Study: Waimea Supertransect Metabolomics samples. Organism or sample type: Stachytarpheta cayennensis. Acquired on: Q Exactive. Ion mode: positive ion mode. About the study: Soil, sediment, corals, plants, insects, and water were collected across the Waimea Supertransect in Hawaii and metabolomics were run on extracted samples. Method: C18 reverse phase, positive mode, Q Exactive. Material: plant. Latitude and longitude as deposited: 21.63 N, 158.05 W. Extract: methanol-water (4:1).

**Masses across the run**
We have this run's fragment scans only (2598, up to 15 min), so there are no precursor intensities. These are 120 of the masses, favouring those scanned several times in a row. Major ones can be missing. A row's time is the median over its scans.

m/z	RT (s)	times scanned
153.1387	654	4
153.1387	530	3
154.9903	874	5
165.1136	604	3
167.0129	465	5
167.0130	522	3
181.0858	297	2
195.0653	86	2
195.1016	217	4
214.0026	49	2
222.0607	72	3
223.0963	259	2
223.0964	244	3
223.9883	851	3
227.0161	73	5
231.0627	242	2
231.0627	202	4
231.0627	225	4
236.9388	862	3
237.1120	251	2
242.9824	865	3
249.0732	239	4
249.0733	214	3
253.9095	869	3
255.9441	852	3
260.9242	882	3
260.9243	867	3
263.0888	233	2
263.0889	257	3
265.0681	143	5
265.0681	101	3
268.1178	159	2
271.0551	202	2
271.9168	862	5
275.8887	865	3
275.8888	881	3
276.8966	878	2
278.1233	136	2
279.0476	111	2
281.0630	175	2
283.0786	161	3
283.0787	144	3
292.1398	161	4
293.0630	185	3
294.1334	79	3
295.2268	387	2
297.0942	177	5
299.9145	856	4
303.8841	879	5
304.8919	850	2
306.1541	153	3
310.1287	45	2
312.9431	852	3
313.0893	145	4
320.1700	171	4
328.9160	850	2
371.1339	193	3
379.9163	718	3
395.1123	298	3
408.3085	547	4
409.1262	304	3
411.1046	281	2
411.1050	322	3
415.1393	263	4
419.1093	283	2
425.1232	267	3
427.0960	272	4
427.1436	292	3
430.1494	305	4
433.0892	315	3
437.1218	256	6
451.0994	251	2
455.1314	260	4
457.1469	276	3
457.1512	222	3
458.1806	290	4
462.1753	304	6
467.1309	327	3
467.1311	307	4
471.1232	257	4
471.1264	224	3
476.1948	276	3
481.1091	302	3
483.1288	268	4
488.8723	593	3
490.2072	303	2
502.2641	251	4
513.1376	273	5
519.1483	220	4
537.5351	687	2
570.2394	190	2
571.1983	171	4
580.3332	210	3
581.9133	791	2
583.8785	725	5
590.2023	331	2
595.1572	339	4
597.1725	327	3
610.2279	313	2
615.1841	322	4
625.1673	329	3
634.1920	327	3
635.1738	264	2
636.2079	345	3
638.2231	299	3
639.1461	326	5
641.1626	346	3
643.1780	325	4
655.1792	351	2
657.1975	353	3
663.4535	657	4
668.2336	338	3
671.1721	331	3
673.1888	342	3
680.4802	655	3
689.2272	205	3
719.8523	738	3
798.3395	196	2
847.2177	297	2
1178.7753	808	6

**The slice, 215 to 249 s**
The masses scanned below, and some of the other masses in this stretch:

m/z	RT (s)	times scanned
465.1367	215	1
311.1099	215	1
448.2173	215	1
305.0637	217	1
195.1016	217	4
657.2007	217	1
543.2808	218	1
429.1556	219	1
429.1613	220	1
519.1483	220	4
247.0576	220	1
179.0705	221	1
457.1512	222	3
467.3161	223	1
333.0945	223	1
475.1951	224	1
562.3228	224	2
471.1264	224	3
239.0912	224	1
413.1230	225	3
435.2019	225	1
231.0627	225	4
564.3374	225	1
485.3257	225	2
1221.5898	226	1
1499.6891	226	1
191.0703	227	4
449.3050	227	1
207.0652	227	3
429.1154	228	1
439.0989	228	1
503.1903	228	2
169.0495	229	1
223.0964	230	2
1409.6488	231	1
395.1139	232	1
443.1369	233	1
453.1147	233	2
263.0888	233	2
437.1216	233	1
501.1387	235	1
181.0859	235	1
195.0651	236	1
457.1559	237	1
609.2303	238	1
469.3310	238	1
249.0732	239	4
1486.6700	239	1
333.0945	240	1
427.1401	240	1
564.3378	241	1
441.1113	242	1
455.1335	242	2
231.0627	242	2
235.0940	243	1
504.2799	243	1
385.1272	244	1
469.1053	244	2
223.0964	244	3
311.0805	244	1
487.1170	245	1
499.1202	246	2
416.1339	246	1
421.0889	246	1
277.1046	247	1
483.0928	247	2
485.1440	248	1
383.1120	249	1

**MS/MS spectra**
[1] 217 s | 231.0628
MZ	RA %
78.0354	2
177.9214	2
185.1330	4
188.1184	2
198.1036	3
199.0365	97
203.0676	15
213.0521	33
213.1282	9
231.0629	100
Best ion formula, uncertain: C11H12NaO4+. Confidence 0.67.
Assigned peaks: m/z 231.0629 C11H12NaO4+ precursor; m/z 213.0521 C11H10NaO3+ (loss of H2O); m/z 203.0676 C10H12NaO3+ (loss of CO); m/z 199.0365 C10H8NaO3+ (loss of CH4O)

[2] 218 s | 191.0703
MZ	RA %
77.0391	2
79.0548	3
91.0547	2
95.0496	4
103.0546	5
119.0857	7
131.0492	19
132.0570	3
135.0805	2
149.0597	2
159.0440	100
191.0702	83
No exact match. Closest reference: IsoFerulic acid, COc1ccc(C=CC(=O)O)cc1O ([M+H-H2O]+ 177.0546), shifted by +14.0157 (+CH2). 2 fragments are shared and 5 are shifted. Ion formula C11H11O3+. The link is tentative.
Assigned peaks: m/z 191.0702 C11H11O3+ precursor; m/z 159.0440 C10H7O2+ (loss of CH4O); m/z 149.0597 C9H9O2+ (loss of C2H2O); m/z 135.0805 C9H11O+ (loss of C2O2); m/z 131.0492 C9H7O+ (loss of C2H4O2); m/z 119.0857 C9H11+ (loss of C2O3); m/z 103.0546 C8H7+ (loss of C3H4O3)

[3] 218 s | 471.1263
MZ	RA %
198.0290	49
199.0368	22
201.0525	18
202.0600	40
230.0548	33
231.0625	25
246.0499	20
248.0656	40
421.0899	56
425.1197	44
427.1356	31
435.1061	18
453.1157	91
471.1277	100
Ion C22H24NaO10+, likely [M+Na]+ of C22H24O10; structure open. Confidence 0.91.
Assigned peaks: m/z 471.1277 C22H24NaO10+ precursor; m/z 453.1157 C22H22NaO9+ (loss of H2O); m/z 248.0656 C11H13NaO5+•; m/z 246.0499 C11H11NaO5+•; m/z 231.0625 C11H12NaO4+; m/z 230.0548 C11H11NaO4+•; m/z 202.0600 C10H11NaO3+•; m/z 201.0525 C10H10NaO3+; m/z 199.0368 C10H8NaO3+; m/z 198.0290 C10H7NaO3+•

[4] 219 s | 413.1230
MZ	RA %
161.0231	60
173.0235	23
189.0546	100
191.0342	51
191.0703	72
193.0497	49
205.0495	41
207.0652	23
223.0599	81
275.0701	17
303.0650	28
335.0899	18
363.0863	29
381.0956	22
The ion is C22H21O8+. Confidence 0.92.
Assigned peaks: m/z 363.0863 C21H15O6+; m/z 303.0650 C19H11O4+; m/z 275.0701 C18H11O3+ (loss of C4H10O5); m/z 223.0599 C11H11O5+ (loss of C11H10O3); m/z 207.0652 C11H11O4+; m/z 205.0495 C11H9O4+; m/z 193.0497 C10H9O4+; m/z 191.0703 C11H11O3+; m/z 191.0342 C10H7O4+; m/z 189.0546 C11H9O3+; m/z 161.0231 C9H5O3+

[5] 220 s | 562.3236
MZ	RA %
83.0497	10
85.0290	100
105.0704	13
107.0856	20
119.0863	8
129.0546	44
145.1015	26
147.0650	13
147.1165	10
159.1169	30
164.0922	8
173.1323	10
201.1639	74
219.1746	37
Ion C27H48NO11+, likely [M+NH4]+ of C27H44O11; structure open. Confidence 0.99.
Assigned peaks: m/z 219.1746 C15H23O+; m/z 201.1639 C15H21+; m/z 173.1323 C13H17+; m/z 164.0922 C6H14NO4+; m/z 159.1169 C12H15+; m/z 147.1165 C11H15+; m/z 147.0650 C6H11O4+; m/z 145.1015 C11H13+; m/z 129.0546 C6H9O3+; m/z 119.0863 C9H11+; m/z 107.0856 C8H11+; m/z 105.0704 C8H9+; m/z 85.0290 C4H5O2+; m/z 83.0497 C5H7O+

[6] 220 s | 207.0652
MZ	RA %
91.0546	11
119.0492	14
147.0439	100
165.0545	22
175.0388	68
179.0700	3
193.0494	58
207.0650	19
The ion is C11H11O4+. Confidence 1.00.
Assigned peaks: m/z 207.0650 C11H11O4+ precursor; m/z 193.0494 C10H9O4+ (loss of CH2); m/z 175.0388 C10H7O3+ (loss of CH4O); m/z 165.0545 C9H9O3+ (loss of C2H2O); m/z 147.0439 C9H7O2+ (loss of C2H4O2); m/z 119.0492 C8H7O+ (loss of C3H4O3); m/z 91.0546 C7H7+ (loss of C4H4O4)

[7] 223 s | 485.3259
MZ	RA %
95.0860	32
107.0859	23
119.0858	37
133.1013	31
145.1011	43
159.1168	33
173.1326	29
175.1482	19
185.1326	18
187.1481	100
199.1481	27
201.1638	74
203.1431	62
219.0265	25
Level 3: related to the [M+H]+ ion of ilexgeninA, CC1CCC2(C(=O)O)CCC3(C)C(=CCC4C5(C)CCC(O)C(C)(C(=O)O)C5CCC43C)C2C1(C)O, with -H2O (-18.0106 Da). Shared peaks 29, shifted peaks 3. Ion formula C30H45O5+. The formula is firmer than the structure.
Assigned peaks: m/z 203.1431 C14H19O+; m/z 201.1638 C15H21+; m/z 199.1481 C15H19+; m/z 187.1481 C14H19+; m/z 185.1326 C14H17+; m/z 175.1482 C13H19+; m/z 173.1326 C13H17+; m/z 159.1168 C12H15+; m/z 145.1011 C11H13+; m/z 133.1013 C10H13+; m/z 119.0858 C9H11+; m/z 107.0859 C8H11+; m/z 95.0860 C7H11+

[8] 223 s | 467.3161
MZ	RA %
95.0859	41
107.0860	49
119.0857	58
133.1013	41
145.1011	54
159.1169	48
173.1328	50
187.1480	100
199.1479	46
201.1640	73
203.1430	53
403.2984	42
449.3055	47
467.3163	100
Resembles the [M+H-H2O]+ spectrum of Asiatic Acid (CC1CCC2(C(=O)O)CCC3(C)C(=CCC4C5(C)CC(O)C(O)C(C)(CO)C5CCC43C)C2C1C, m/z 471.3469); the precursor differs by -H4. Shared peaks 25, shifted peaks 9. That gives C30H43O4+. The link is tentative.
Assigned peaks: m/z 467.3163 C30H43O4+ precursor; m/z 449.3055 C30H41O3+ (loss of H2O); m/z 201.1640 C15H21+; m/z 199.1479 C15H19+; m/z 187.1480 C14H19+; m/z 173.1328 C13H17+; m/z 159.1169 C12H15+; m/z 145.1011 C11H13+; m/z 133.1013 C10H13+; m/z 119.0857 C9H11+; m/z 107.0860 C8H11+; m/z 95.0859 C7H11+

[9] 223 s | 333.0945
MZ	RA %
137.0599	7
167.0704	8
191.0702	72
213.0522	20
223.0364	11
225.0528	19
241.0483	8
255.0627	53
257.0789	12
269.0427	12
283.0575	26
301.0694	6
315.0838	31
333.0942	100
Ion C15H18NaO7+, likely [M+Na]+ of C15H18O7; structure open. Confidence 0.90.
Assigned peaks: m/z 333.0942 C15H18NaO7+ precursor; m/z 315.0838 C15H16NaO6+ (loss of H2O); m/z 301.0694 C14H14NaO6+ (loss of CH4O); m/z 257.0789 C13H14NaO4+ (loss of C2H4O3); m/z 255.0627 C13H12NaO4+ (loss of C2H6O3); m/z 241.0483 C12H10NaO4+ (loss of C3H8O3); m/z 225.0528 C12H10NaO3+ (loss of C3H8O4); m/z 213.0522 C11H10NaO3+ (loss of C4H8O4); m/z 191.0702 C11H11O3+ (loss of C4H7NaO4); m/z 167.0704 C9H11O3+ (loss of C6H7NaO4); m/z 137.0599 C8H9O2+ (loss of C7H9NaO5)

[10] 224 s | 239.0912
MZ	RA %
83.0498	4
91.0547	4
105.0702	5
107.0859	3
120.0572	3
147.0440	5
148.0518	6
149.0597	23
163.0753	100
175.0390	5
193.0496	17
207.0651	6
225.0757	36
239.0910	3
The ion is C12H15O5+. Confidence 0.99.
Assigned peaks: m/z 239.0910 C12H15O5+ precursor; m/z 225.0757 C11H13O5+ (loss of CH2); m/z 207.0651 C11H11O4+ (loss of CH4O); m/z 193.0496 C10H9O4+ (loss of C2H6O); m/z 175.0390 C10H7O3+; m/z 163.0753 C10H11O2+ (loss of C2H4O3); m/z 149.0597 C9H9O2+ (loss of C3H6O3); m/z 147.0440 C9H7O2+ (loss of C3H8O3); m/z 105.0702 C8H9+ (loss of C4H6O5)

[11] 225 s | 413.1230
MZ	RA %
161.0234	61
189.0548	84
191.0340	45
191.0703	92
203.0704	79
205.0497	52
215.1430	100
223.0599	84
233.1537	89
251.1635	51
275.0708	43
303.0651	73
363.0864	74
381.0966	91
The ion is C22H21O8+. Confidence 0.92.
Assigned peaks: m/z 381.0966 C21H17O7+ (loss of CH4O); m/z 363.0864 C21H15O6+; m/z 303.0651 C19H11O4+; m/z 275.0708 C18H11O3+ (loss of C4H10O5); m/z 223.0599 C11H11O5+ (loss of C11H10O3); m/z 205.0497 C11H9O4+; m/z 203.0704 C12H11O3+; m/z 191.0703 C11H11O3+; m/z 191.0340 C10H7O4+; m/z 189.0548 C11H9O3+; m/z 161.0234 C9H5O3+

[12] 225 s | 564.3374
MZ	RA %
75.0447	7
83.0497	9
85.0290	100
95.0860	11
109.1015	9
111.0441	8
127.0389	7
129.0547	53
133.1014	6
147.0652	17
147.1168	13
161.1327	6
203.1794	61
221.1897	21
Ion C27H50NO11+, likely [M+NH4]+ of C27H46O11; structure open. Confidence 0.99.
Assigned peaks: m/z 221.1897 C15H25O+; m/z 203.1794 C15H23+; m/z 161.1327 C12H17+; m/z 147.1168 C11H15+; m/z 147.0652 C6H11O4+; m/z 133.1014 C10H13+; m/z 129.0547 C6H9O3+; m/z 127.0389 C6H7O3+; m/z 111.0441 C6H7O2+; m/z 109.1015 C8H13+; m/z 95.0860 C7H11+; m/z 85.0290 C4H5O2+; m/z 83.0497 C5H7O+; m/z 75.0447 C3H7O2+

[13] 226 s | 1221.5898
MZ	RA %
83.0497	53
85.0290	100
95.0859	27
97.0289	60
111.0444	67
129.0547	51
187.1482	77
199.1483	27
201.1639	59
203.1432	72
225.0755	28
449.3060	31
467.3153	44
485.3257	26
The ion is C58H93O27+. Confidence 0.99. Likely class: Prenol lipids.
Assigned peaks: m/z 485.3257 C30H45O5+; m/z 467.3153 C30H43O4+; m/z 449.3060 C30H41O3+; m/z 225.0755 C11H13O5+; m/z 203.1432 C14H19O+; m/z 201.1639 C15H21+; m/z 199.1483 C15H19+; m/z 187.1482 C14H19+; m/z 129.0547 C6H9O3+; m/z 111.0444 C6H7O2+; m/z 97.0289 C5H5O2+; m/z 95.0859 C7H11+; m/z 85.0290 C4H5O2+; m/z 83.0497 C5H7O+

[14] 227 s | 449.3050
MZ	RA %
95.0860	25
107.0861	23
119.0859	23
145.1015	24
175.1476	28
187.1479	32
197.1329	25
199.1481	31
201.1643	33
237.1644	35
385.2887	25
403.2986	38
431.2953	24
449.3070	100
The ion is C30H41O3+. Confidence 1.00.
Assigned peaks: m/z 449.3070 C30H41O3+ precursor; m/z 431.2953 C30H39O2+ (loss of H2O); m/z 385.2887 C29H37+ (loss of CH2O2 + H2O); m/z 237.1644 C18H21+; m/z 201.1643 C15H21+; m/z 199.1481 C15H19+; m/z 197.1329 C15H17+; m/z 187.1479 C14H19+; m/z 175.1476 C13H19+; m/z 145.1015 C11H13+; m/z 119.0859 C9H11+; m/z 107.0861 C8H11+; m/z 95.0860 C7H11+

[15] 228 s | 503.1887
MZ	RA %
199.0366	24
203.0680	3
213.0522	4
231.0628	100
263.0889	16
Best ion formula, uncertain: C24H32NaO10+. Confidence 0.80.
Assigned peaks: m/z 263.0889 C12H16NaO5+; m/z 231.0628 C11H12NaO4+; m/z 199.0366 C10H8NaO3+

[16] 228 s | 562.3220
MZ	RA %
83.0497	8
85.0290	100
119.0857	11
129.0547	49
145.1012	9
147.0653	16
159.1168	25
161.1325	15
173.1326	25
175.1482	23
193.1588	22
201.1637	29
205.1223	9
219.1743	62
Ion C27H48NO11+, likely [M+NH4]+ of C27H44O11; structure open. Confidence 0.99.
Assigned peaks: m/z 219.1743 C15H23O+; m/z 205.1223 C13H17O2+; m/z 201.1637 C15H21+; m/z 193.1588 C13H21O+; m/z 175.1482 C13H19+; m/z 173.1326 C13H17+; m/z 161.1325 C12H17+; m/z 159.1168 C12H15+; m/z 147.0653 C6H11O4+; m/z 145.1012 C11H13+; m/z 129.0547 C6H9O3+; m/z 119.0857 C9H11+; m/z 85.0290 C4H5O2+; m/z 83.0497 C5H7O+

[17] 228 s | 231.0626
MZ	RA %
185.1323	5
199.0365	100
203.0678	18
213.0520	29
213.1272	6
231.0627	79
Best ion formula, uncertain: C11H12NaO4+. Confidence 0.67.
Assigned peaks: m/z 231.0627 C11H12NaO4+ precursor; m/z 213.0520 C11H10NaO3+ (loss of H2O); m/z 203.0678 C10H12NaO3+ (loss of CO); m/z 199.0365 C10H8NaO3+ (loss of CH4O)

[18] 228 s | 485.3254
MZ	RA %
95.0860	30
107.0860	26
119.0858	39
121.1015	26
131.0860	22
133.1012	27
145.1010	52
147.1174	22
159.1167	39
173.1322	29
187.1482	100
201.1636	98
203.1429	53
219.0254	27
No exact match. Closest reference: ilexgeninA, CC1CCC2(C(=O)O)CCC3(C)C(=CCC4C5(C)CCC(O)C(C)(C(=O)O)C5CCC43C)C2C1(C)O ([M+H]+ 503.3367), shifted by -18.0106 (-H2O). 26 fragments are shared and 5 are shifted. Ion formula C30H45O5+. The formula is firmer than the structure.
Assigned peaks: m/z 203.1429 C14H19O+; m/z 201.1636 C15H21+; m/z 187.1482 C14H19+; m/z 173.1322 C13H17+; m/z 159.1167 C12H15+; m/z 147.1174 C11H15+; m/z 145.1010 C11H13+; m/z 133.1012 C10H13+; m/z 131.0860 C10H11+; m/z 121.1015 C9H13+; m/z 119.0858 C9H11+; m/z 107.0860 C8H11+; m/z 95.0860 C7H11+

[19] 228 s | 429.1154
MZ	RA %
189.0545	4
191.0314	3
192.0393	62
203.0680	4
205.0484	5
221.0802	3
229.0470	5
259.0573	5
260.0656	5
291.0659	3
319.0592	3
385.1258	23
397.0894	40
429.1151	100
Ion C20H22NaO9+, likely [M+Na]+ of C20H22O9; structure open. Confidence 0.92.
Assigned peaks: m/z 429.1151 C20H22NaO9+ precursor; m/z 397.0894 C19H18NaO8+ (loss of CH4O); m/z 385.1258 C19H22NaO7+ (loss of CO2); m/z 291.0659 C18H11O4+; m/z 229.0470 C11H10NaO4+; m/z 205.0484 C9H10NaO4+; m/z 203.0680 C10H12NaO3+; m/z 192.0393 C8H9NaO4+•; m/z 191.0314 C8H8NaO4+; m/z 189.0545 C11H9O3+

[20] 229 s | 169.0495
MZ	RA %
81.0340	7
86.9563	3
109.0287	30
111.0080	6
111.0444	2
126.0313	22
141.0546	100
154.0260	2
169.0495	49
The ion is C8H9O4+. Confidence 1.00.
Assigned peaks: m/z 169.0495 C8H9O4+ precursor; m/z 141.0546 C7H9O3+ (loss of CO); m/z 126.0313 C6H6O3+•; m/z 111.0080 C5H3O3+ (loss of C3H6O); m/z 109.0287 C6H5O2+ (loss of C2H4O2); m/z 81.0340 C5H5O+ (loss of C3H4O3)

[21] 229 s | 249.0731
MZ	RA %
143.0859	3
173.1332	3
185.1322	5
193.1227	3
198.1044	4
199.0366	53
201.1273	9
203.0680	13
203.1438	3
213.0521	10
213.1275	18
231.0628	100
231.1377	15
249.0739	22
Tentatively Genipin, COC(=O)C1=COC(O)C2C(CO)=CCC12 (C11H14O5, [M+Na]+). Confidence 0.57. Likely class: Prenol lipids.
Ranked candidates for C11H14O5 [M+Na]+: Genipin, COC(=O)C1=COC(O)C2C(CO)=CCC12, p=57%; COC(=O)C1=C2CCC(C)=C2C(O)OC1O, p=7%; other, p=36%
Assigned peaks: m/z 249.0739 C11H14NaO5+ precursor; m/z 231.0628 C11H12NaO4+ (loss of H2O); m/z 203.0680 C10H12NaO3+ (loss of CH2O2)

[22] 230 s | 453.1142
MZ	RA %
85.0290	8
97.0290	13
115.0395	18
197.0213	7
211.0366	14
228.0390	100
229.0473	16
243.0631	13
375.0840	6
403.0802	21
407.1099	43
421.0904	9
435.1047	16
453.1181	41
Ion C22H22NaO9+, likely [M+Na]+ of C22H22O9; structure open. This scan alone may not settle the call. Confidence 0.85.
Assigned peaks: m/z 453.1181 C22H22NaO9+ precursor; m/z 435.1047 C22H20NaO8+ (loss of H2O); m/z 421.0904 C21H18NaO8+ (loss of CH4O); m/z 407.1099 C21H20NaO7+ (loss of CH2O2); m/z 375.0840 C20H16NaO6+ (loss of C2H6O3); m/z 243.0631 C12H12NaO4+; m/z 229.0473 C11H10NaO4+; m/z 228.0390 C11H9NaO4+•; m/z 211.0366 C11H8NaO3+; m/z 197.0213 C10H6NaO3+; m/z 115.0395 C5H7O3+; m/z 97.0290 C5H5O2+; m/z 85.0290 C4H5O2+

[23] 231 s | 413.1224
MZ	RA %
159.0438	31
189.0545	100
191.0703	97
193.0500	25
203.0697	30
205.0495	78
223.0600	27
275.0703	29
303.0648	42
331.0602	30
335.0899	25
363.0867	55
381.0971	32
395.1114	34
Probably not a sample metabolite as such: calcium adduct ion, CaC15H30O8Cl+. Confidence 0.56.

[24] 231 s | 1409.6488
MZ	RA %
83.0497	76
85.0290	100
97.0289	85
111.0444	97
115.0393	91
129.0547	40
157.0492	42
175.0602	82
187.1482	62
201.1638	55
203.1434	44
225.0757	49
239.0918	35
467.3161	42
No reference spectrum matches. No confident formula. By mass alone: 129.0547 C6H9O3+, 115.0393 C5H7O3+, 111.0444 C6H7O2+, 97.0289 C5H5O2+, 85.0290 C4H5O2+, 83.0497 C5H7O+.

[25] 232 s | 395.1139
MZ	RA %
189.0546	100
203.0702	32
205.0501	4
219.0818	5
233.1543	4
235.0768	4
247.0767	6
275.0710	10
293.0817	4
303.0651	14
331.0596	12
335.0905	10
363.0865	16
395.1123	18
Best ion formula, uncertain: C22H19O7+. This ion alone may not settle the call. Confidence 0.60.
Assigned peaks: m/z 395.1123 C22H19O7+ precursor; m/z 363.0865 C21H15O6+ (loss of CH4O); m/z 303.0651 C19H11O4+ (loss of C3H8O3); m/z 293.0817 C18H13O4+ (loss of C4H6O3); m/z 275.0710 C18H11O3+ (loss of C4H8O4); m/z 247.0767 C17H11O2+ (loss of C5H8O5); m/z 235.0768 C16H11O2+ (loss of C6H8O5); m/z 219.0818 C16H11O+ (loss of C6H8O6); m/z 205.0501 C11H9O4+ (loss of C11H10O3); m/z 203.0702 C12H11O3+ (loss of C10H8O4); m/z 189.0546 C11H9O3+

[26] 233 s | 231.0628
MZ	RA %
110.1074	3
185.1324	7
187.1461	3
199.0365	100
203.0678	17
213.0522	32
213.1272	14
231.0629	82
Best ion formula, uncertain: C11H12NaO4+. Confidence 0.67.
Assigned peaks: m/z 231.0629 C11H12NaO4+ precursor; m/z 213.0522 C11H10NaO3+ (loss of H2O); m/z 203.0678 C10H12NaO3+ (loss of CO); m/z 199.0365 C10H8NaO3+ (loss of CH4O)

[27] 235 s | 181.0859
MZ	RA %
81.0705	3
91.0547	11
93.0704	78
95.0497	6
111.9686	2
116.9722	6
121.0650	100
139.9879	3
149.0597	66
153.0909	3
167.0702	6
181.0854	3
The ion is C10H13O3+. Confidence 1.00.
Assigned peaks: m/z 181.0854 C10H13O3+ precursor; m/z 167.0702 C9H11O3+ (loss of CH2); m/z 149.0597 C9H9O2+ (loss of CH4O); m/z 121.0650 C8H9O+ (loss of C2H4O2); m/z 95.0497 C6H7O+ (loss of C4H6O2); m/z 93.0704 C7H9+ (loss of C3H4O3); m/z 91.0547 C7H7+ (loss of C3H6O3)

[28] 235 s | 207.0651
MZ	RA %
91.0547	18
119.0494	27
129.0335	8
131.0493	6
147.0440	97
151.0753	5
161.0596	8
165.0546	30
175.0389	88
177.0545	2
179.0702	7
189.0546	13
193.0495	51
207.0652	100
The ion is C11H11O4+. May be an in-source fragment. Confidence 1.00.
Assigned peaks: m/z 207.0652 C11H11O4+ precursor; m/z 193.0495 C10H9O4+ (loss of CH2); m/z 189.0546 C11H9O3+ (loss of H2O); m/z 179.0702 C10H11O3+ (loss of CO); m/z 175.0389 C10H7O3+ (loss of CH4O); m/z 165.0546 C9H9O3+ (loss of C2H2O); m/z 161.0596 C10H9O2+ (loss of CH2O2); m/z 151.0753 C9H11O2+ (loss of C2O2); m/z 147.0440 C9H7O2+ (loss of C2H4O2); m/z 131.0493 C9H7O+ (loss of C2H4O3); m/z 129.0335 C9H5O+ (loss of C2H6O3); m/z 119.0494 C8H7O+ (loss of C3H4O3); m/z 91.0547 C7H7+ (loss of C4H4O4)

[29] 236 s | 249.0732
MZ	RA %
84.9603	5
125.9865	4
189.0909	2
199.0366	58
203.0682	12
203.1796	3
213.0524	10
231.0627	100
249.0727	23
Tentatively Genipin, COC(=O)C1=COC(O)C2C(CO)=CCC12 (C11H14O5, [M+Na]+). Confidence 0.58. Likely class: Prenol lipids.
Ranked candidates for C11H14O5 [M+Na]+: Genipin, COC(=O)C1=COC(O)C2C(CO)=CCC12, p=58%; COC(=O)C1=C2CCC(C)=C2C(O)OC1O, p=7%; other, p=35%
Assigned peaks: m/z 249.0727 C11H14NaO5+ precursor; m/z 231.0627 C11H12NaO4+ (loss of H2O); m/z 203.0682 C10H12NaO3+ (loss of CH2O2)

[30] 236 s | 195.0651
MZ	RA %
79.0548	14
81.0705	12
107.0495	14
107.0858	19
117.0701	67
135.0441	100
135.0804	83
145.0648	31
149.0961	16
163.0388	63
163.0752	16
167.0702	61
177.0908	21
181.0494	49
The ion is C10H11O4+. Confidence 1.00.
Assigned peaks: m/z 181.0494 C9H9O4+ (loss of CH2); m/z 167.0702 C9H11O3+ (loss of CO); m/z 163.0388 C9H7O3+ (loss of CH4O); m/z 135.0441 C8H7O2+ (loss of C2H4O2); m/z 117.0701 C9H9+ (loss of CH2O4); m/z 107.0858 C8H11+ (loss of C2O4); m/z 107.0495 C7H7O+ (loss of C3H4O3); m/z 81.0705 C6H9+ (loss of C4H2O4); m/z 79.0548 C6H7+ (loss of C4H4O4)

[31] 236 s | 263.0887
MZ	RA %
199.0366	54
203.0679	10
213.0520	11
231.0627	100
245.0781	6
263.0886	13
Best ion formula, uncertain: C12H16NaO5+. May be an in-source fragment. Confidence 0.87.
Assigned peaks: m/z 263.0886 C12H16NaO5+ precursor; m/z 245.0781 C12H14NaO4+ (loss of H2O); m/z 231.0627 C11H12NaO4+ (loss of CH4O); m/z 203.0679 C10H12NaO3+ (loss of C2H4O2)

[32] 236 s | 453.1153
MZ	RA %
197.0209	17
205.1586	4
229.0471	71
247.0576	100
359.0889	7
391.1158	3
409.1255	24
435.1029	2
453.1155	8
Ion C22H22NaO9+, likely [M+Na]+ of C22H22O9; structure open. Confidence 0.97.
Assigned peaks: m/z 453.1155 C22H22NaO9+ precursor; m/z 409.1255 C21H22NaO7+ (loss of CO2); m/z 359.0889 C20H16NaO5+ (loss of C2H6O4); m/z 247.0576 C11H12NaO5+; m/z 229.0471 C11H10NaO4+; m/z 197.0209 C10H6NaO3+

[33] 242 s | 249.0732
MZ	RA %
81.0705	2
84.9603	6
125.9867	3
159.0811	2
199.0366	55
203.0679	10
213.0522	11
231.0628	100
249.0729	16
Tentatively Genipin, COC(=O)C1=COC(O)C2C(CO)=CCC12 (C11H14O5, [M+Na]+). Confidence 0.58. Likely class: Prenol lipids.
Ranked candidates for C11H14O5 [M+Na]+: Genipin, COC(=O)C1=COC(O)C2C(CO)=CCC12, p=58%; COC(=O)C1=C2CCC(C)=C2C(O)OC1O, p=7%; other, p=35%
Assigned peaks: m/z 249.0729 C11H14NaO5+ precursor; m/z 231.0628 C11H12NaO4+ (loss of H2O); m/z 203.0679 C10H12NaO3+ (loss of CH2O2)

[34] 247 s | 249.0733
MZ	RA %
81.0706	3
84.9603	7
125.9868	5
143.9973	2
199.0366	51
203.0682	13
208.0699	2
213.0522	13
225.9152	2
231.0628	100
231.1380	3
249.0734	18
Tentatively Genipin, COC(=O)C1=COC(O)C2C(CO)=CCC12 (C11H14O5, [M+Na]+). Confidence 0.58. Likely class: Prenol lipids.
Ranked candidates for C11H14O5 [M+Na]+: Genipin, COC(=O)C1=COC(O)C2C(CO)=CCC12, p=58%; COC(=O)C1=C2CCC(C)=C2C(O)OC1O, p=7%; other, p=35%
Assigned peaks: m/z 249.0734 C11H14NaO5+ precursor; m/z 231.0628 C11H12NaO4+ (loss of H2O); m/z 203.0682 C10H12NaO3+ (loss of CH2O2)

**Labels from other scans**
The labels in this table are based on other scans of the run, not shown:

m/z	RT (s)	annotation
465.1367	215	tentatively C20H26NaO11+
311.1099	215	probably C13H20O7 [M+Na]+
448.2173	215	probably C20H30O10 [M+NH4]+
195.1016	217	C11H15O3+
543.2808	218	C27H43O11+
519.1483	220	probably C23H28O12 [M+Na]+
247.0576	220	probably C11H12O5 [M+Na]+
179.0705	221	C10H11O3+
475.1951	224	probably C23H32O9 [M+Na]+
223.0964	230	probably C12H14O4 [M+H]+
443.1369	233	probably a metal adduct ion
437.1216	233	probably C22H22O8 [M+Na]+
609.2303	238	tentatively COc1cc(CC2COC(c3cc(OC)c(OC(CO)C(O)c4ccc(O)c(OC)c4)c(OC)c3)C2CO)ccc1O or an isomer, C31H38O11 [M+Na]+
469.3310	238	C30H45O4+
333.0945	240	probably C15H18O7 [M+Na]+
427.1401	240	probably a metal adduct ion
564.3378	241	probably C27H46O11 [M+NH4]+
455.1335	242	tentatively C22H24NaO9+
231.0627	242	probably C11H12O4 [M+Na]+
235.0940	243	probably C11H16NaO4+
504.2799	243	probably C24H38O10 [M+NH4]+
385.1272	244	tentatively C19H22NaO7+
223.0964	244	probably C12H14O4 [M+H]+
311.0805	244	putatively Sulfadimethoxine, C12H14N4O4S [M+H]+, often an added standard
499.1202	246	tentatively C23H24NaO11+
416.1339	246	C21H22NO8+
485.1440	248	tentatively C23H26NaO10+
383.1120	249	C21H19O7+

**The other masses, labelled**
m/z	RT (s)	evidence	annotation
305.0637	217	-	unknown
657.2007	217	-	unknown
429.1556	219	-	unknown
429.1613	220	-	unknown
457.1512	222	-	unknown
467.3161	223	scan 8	C30H43O4+
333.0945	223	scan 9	probably C15H18O7 [M+Na]+
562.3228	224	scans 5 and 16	probably C27H44O11 [M+NH4]+
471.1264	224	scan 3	probably C22H24O10 [M+Na]+
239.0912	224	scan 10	C12H15O5+
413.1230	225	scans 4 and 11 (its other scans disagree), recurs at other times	C22H21O8+ (perhaps background, or a peak's tail)
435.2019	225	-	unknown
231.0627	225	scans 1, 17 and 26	tentatively C11H12NaO4+
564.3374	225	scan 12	probably C27H46O11 [M+NH4]+
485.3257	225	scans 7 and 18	C30H45O5+
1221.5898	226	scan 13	C58H93O27+
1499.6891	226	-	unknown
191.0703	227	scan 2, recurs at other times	C11H11O3+ (perhaps background, or a peak's tail)
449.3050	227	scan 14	C30H41O3+
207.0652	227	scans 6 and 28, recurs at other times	C11H11O4+ (perhaps background, or a peak's tail)
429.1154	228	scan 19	probably C20H22O9 [M+Na]+
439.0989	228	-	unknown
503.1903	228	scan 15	tentatively C24H32NaO10+
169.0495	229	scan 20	C8H9O4+
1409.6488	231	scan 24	unknown
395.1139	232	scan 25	tentatively C22H19O7+
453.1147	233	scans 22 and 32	probably C22H22O9 [M+Na]+
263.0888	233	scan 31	tentatively C12H16NaO5+
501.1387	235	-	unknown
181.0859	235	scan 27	C10H13O3+
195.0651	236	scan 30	C10H11O4+
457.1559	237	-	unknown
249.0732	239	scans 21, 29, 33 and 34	tentatively Genipin, C11H14O5 [M+Na]+
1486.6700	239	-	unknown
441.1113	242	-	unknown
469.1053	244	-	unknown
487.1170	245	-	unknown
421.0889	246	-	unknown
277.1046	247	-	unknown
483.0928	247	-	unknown